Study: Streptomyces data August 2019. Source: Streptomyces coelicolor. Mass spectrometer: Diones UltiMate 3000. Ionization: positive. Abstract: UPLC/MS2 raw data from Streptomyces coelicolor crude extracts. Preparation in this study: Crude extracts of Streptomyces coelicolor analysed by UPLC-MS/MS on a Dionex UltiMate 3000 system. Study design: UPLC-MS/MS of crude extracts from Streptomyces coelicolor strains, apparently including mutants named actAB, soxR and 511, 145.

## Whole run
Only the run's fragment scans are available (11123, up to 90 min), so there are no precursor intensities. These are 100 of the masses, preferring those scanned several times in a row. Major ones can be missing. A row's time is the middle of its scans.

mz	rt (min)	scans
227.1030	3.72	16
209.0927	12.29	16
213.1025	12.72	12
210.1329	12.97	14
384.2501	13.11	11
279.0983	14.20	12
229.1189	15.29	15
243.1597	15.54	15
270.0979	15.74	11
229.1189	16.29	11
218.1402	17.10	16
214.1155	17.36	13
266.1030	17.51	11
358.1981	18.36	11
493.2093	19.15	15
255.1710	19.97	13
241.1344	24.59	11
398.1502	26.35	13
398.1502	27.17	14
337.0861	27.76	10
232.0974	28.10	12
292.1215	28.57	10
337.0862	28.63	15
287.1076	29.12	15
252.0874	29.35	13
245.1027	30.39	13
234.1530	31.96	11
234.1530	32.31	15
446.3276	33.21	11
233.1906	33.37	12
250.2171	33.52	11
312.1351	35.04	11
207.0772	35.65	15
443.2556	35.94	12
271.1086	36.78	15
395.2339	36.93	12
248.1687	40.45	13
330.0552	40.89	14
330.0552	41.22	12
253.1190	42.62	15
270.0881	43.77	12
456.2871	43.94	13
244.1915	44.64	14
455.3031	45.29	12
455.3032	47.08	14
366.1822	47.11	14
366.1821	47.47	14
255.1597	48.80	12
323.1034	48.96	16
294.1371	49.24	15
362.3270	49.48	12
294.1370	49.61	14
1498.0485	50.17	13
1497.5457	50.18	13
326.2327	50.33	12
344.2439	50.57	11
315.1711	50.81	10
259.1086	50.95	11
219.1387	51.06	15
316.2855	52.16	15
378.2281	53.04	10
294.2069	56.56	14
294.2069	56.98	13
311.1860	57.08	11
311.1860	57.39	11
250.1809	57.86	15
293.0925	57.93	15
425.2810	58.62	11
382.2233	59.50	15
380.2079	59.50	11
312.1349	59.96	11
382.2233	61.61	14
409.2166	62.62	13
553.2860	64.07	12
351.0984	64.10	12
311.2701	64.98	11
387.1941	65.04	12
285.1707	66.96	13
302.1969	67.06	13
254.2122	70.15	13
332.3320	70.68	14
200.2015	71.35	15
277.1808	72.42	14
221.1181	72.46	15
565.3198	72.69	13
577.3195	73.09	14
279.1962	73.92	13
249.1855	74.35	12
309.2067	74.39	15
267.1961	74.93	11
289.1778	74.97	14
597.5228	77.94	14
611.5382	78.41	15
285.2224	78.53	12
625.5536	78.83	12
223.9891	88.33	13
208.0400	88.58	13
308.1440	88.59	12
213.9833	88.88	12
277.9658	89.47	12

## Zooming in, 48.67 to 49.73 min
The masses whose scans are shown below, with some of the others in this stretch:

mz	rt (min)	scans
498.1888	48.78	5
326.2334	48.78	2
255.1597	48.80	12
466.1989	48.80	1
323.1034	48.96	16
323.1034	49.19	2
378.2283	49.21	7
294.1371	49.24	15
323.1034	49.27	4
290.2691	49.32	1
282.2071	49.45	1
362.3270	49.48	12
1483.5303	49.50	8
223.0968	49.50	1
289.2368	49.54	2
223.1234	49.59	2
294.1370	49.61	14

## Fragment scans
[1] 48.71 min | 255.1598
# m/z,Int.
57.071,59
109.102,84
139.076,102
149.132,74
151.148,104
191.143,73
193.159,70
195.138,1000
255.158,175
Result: Ion formula C14H23O4+; adduct and structure open. Confidence 0.99.
Peak assignments:
  255.158: precursor
  195.138: C12H19O2+
  193.159: C13H21O+
  191.143: C13H19O+
  151.148: C11H19+
  149.132: C11H17+
  139.076: C8H11O2+
  109.102: C8H13+
  57.071: C4H9+

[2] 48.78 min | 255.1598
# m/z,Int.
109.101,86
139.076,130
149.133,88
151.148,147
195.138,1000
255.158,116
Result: Likely formula C14H22O4 ([M+H]+, ion C14H23O4+). Confidence 0.71.
Peak assignments:
  255.158: precursor
  195.138: C12H19O2+
  151.148: C11H19+
  149.133: C11H17+
  139.076: C8H11O2+
  109.101: C8H13+

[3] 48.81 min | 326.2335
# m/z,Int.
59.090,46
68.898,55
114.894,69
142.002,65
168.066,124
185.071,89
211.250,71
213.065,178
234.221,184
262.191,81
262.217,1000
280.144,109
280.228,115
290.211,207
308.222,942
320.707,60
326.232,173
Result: Likely formula C18H31NO4 ([M+H]+, ion C18H32NO4+). Confidence 0.82.
Peak assignments:
  326.232: precursor
  308.222: C18H30NO3+
  290.211: C18H28NO2+
  280.228: C17H30NO2+
  262.217: C17H28NO+
  168.066: C8H10NO3+

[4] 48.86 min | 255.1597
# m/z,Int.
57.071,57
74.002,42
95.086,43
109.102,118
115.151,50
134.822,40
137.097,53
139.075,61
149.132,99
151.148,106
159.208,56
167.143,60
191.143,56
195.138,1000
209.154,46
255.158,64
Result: Likely formula C14H22O4 ([M+H]+, ion C14H23O4+). Confidence 0.88.
Peak assignments:
  255.158: precursor
  209.154: C13H21O2+
  195.138: C12H19O2+
  191.143: C13H19O+
  167.143: C11H19O+
  151.148: C11H19+
  149.132: C11H17+
  139.075: C8H11O2+
  137.097: C9H13O+
  109.102: C8H13+
  95.086: C7H11+
  57.071: C4H9+

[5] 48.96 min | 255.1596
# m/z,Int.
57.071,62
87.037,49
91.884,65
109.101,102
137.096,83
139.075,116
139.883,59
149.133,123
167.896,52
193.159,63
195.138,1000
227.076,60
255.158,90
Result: Likely formula C14H22O4 ([M+H]+, ion C14H23O4+). Confidence 0.86.
Peak assignments:
  255.158: precursor
  195.138: C12H19O2+
  193.159: C13H21O+
  149.133: C11H17+
  139.075: C8H11O2+
  137.096: C9H13O+
  109.101: C8H13+
  57.071: C4H9+

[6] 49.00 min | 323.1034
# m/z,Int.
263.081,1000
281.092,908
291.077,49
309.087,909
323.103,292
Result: [M+H]+ of C18H14N2O4; best candidate, uncertain: COC(=O)c1cc2c([nH]c3ccccc32)c(-c2ccc(CO)o2)n1. Confidence 0.64.
Peak assignments:
  323.103: precursor
  309.087: C17H13N2O4+
  291.077: C17H11N2O3+
  281.092: C16H13N2O3+
  263.081: C16H11N2O2+
Ranked candidates for C18H14N2O4 [M+H]+:
  COC(=O)c1cc2c([nH]c3ccccc32)c(-c2ccc(CO)o2)n1 0.64
  none of these 0.36

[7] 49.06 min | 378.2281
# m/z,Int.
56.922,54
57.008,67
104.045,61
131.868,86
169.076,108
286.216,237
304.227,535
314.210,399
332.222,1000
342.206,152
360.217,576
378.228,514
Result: Likely formula C21H31NO5 ([M+H]+, ion C21H32NO5+). Confidence 0.88.
Peak assignments:
  378.228: precursor
  360.217: C21H30NO4+
  342.206: C21H28NO3+
  332.222: C20H30NO3+
  304.227: C19H30NO2+
  286.216: C19H28NO+

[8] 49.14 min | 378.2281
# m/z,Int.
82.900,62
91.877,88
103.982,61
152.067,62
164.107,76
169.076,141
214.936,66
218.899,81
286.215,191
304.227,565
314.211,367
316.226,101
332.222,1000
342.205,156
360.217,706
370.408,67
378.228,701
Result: Likely formula C21H31NO5 ([M+H]+, ion C21H32NO5+). Confidence 0.88.
Peak assignments:
  378.228: precursor
  360.217: C21H30NO4+
  332.222: C20H30NO3+
  314.211: C20H28NO2+
  304.227: C19H30NO2+
  164.107: C10H14NO+

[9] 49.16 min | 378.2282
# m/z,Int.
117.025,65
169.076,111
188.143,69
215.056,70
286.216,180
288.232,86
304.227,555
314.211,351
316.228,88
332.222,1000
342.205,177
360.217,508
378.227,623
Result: Likely formula C21H31NO5 ([M+H]+, ion C21H32NO5+). Confidence 0.89.
Peak assignments:
  378.227: precursor
  360.217: C21H30NO4+
  332.222: C20H30NO3+
  316.228: C20H30NO2+
  304.227: C19H30NO2+
  288.232: C19H30NO+
  286.216: C19H28NO+
  188.143: C13H18N+

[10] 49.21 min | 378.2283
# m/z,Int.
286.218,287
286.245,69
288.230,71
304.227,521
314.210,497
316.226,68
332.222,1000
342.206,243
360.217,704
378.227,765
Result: Likely formula C21H31NO5 ([M+H]+, ion C21H32NO5+). Confidence 0.89.
Peak assignments:
  378.227: precursor
  360.217: C21H30NO4+
  342.206: C21H28NO3+
  332.222: C20H30NO3+
  304.227: C19H30NO2+
  286.218: C19H28NO+

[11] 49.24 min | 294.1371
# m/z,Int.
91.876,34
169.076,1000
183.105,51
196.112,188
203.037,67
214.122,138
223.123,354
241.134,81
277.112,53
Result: Ranked ion formulas (unconfirmed): C14H21N3O2P+, score 0.10. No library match.

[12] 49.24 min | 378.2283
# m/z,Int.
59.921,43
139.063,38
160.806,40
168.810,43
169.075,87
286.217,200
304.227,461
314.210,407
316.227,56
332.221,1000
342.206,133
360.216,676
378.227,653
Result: Likely formula C21H31NO5 ([M+H]+, ion C21H32NO5+). Confidence 0.89.
Peak assignments:
  378.227: precursor
  360.216: C21H30NO4+
  342.206: C21H28NO3+
  332.221: C20H30NO3+
  316.227: C20H30NO2+
  304.227: C19H30NO2+
  286.217: C19H28NO+

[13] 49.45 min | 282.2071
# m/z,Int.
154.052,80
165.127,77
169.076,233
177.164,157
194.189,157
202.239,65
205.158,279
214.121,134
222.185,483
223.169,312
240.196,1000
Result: Ion formula probably C16H28NO3+. Confidence 0.88.
Peak assignments:
  240.196: C14H26NO2+
  223.169: C14H23O2+
  222.185: C14H24NO+
  205.158: C14H21O+
  177.164: C13H21+
  165.127: C11H17O+

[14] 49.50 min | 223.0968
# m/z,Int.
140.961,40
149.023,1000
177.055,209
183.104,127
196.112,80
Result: [M+H]+ of C12H14O4, probably Diethyl phthalate, CCOC(=O)c1ccccc1C(=O)OCC. Confidence 0.79. Likely class: Benzene and substituted derivatives.
Peak assignments:
  177.055: C10H9O3+
  149.023: C8H5O3+
Ranked candidates for C12H14O4 [M+H]+:
  Diethyl phthalate, CCOC(=O)c1ccccc1C(=O)OCC 0.79
  3,3-diethoxy-2-benzofuran-1-one, CCOC1(OCC)OC(=O)c2ccccc21 0.07
  ethyl 2-hydroxy-3-propanoylbenzoate, CCOC(=O)c1cccc(C(=O)CC)c1O 0.04
  none of these 0.10

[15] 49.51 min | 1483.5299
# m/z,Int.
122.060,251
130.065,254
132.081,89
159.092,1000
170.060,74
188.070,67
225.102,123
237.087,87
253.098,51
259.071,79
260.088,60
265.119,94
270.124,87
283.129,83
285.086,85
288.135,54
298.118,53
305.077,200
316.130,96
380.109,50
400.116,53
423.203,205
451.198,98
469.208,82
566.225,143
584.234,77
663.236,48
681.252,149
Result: [M+H]+ of C66H78N14O26; a weak lead is CCCC1OC1C(=O)NC(CO)C(=O)NC1C(=O)NC(Cc2c[nH]c3ccccc23)C(=O)NC(CC(=O)O)C(=O)NC(CC(=O)O)C(=O)NC(c2ccc(O)cc2)C(=O)NC(CC(=O)O)C(=O)NCC(=O)NC(C(O)C(N)=O)C(=O)NC(CCC(=O)O)C(=O)NC(Cc2c[nH]c3ccccc23)C(=O)OC1C or something close to it. Confidence 0.52. Likely class: Peptidomimetics.
Peak assignments:
  380.109: C16H18N3O8+
  305.077: C14H13N2O6+
  298.118: C16H16N3O3+
  288.135: C15H18N3O3+
  283.129: C13H19N2O5+
  270.124: C15H16N3O2+
  260.088: C9H14N3O6+
  259.071: C13H11N2O4+
  253.098: C15H13N2O2+
  237.087: C11H13N2O4+
  225.102: C14H13N2O+
  170.060: C11H8NO+
  159.092: C10H11N2+
  132.081: C9H10N+
  130.065: C9H8N+
  122.060: C7H8NO+
Ranked candidates for C66H78N14O26 [M+H]+:
  CCCC1OC1C(=O)NC(CO)C(=O)NC1C(=O)NC(Cc2c[nH]c3ccccc23)C(=O)NC(CC(=O)O)C(=O)NC(CC(=O)O)C(=O)NC(c2ccc(O)cc2)C(=O)NC(CC(=O)O)C(=O)NCC(=O)NC(C(O)C(N)=O)C(=O)NC(CCC(=O)O)C(=O)NC(Cc2c[nH]c3ccccc23)C(=O)OC1C 0.24
  none of these 0.76

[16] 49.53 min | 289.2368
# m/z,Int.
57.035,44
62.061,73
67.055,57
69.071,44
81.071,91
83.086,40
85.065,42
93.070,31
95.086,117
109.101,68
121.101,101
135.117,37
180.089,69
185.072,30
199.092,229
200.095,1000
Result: No confident formula. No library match.

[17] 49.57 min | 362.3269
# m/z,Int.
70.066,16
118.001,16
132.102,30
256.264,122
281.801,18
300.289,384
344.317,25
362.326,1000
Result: [M+H]+ of C20H43NO4; a weak lead is CCCCCCCCCCCCN(CCOCCO)CCOCCO or something close to it. Confidence 0.52. Likely class: Organonitrogen compounds.
Peak assignments:
  362.326: precursor
  344.317: C20H42NO3+
  300.289: C18H38NO2+
  256.264: C16H34NO+
  132.102: C6H14NO2+
  70.066: C4H8N+
Ranked candidates for C20H43NO4 [M+H]+:
  CCCCCCCCCCCCN(CCOCCO)CCOCCO 0.32
  none of these 0.68

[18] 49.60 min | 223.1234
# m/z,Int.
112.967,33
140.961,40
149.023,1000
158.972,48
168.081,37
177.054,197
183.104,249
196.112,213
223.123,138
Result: Ion formula probably C15H15N2+. The call may need more than this one scan. Much of the strong signal is not assigned to this ion.

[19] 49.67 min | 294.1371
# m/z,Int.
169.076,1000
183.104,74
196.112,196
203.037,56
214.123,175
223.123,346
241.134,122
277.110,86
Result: Ranked ion formulas (unconfirmed): C15H21ClN3O+, score 0.17. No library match.

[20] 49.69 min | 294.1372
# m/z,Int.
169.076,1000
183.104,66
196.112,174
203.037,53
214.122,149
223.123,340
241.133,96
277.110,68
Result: Ranked ion formulas (unconfirmed): C14H21N3O2P+, score 0.15. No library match.

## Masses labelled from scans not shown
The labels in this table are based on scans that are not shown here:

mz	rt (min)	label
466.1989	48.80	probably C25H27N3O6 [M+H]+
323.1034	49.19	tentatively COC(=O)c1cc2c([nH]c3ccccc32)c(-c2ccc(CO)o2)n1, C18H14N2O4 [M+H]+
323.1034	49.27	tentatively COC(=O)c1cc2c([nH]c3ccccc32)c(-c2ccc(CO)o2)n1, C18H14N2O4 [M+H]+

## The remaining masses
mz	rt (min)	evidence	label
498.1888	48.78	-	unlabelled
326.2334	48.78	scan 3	probably C18H31NO4 [M+H]+
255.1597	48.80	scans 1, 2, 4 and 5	probably C14H22O4 [M+H]+
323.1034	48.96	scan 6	tentatively COC(=O)c1cc2c([nH]c3ccccc32)c(-c2ccc(CO)o2)n1, C18H14N2O4 [M+H]+
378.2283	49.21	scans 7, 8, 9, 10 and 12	probably C21H31NO5 [M+H]+
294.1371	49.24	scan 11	unlabelled
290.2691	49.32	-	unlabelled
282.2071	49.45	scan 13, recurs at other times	tentatively C16H28NO3+ (perhaps background, or a peak's tail)
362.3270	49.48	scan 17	tentatively CCCCCCCCCCCCN(CCOCCO)CCOCCO or an isomer, C20H43NO4 [M+H]+, usually a lab contaminant
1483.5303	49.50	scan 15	tentatively CCCC1OC1C(=O)NC(CO)C(=O)NC1C(=O)NC(Cc2c[nH]c3ccccc23)C(=O)NC(CC(=O)O)C(=O)NC(CC(=O)O)C(=O)NC(c2ccc(O)cc2)C(=O)NC(CC(=O)O)C(=O)NCC(=O)NC(C(O)C(N)=O)C(=O)NC(CCC(=O)O)C(=O)NC(Cc2c[nH]c3ccccc23)C(=O)OC1C or an isomer, C66H78N14O26 [M+H]+
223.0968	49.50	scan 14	likely Diethyl phthalate, C12H14O4 [M+H]+, usually a lab contaminant
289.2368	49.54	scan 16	unlabelled
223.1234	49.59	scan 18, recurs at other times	tentatively C15H15N2+ (the spectrum may be mixed) (perhaps background, or a peak's tail)
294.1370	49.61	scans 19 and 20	unlabelled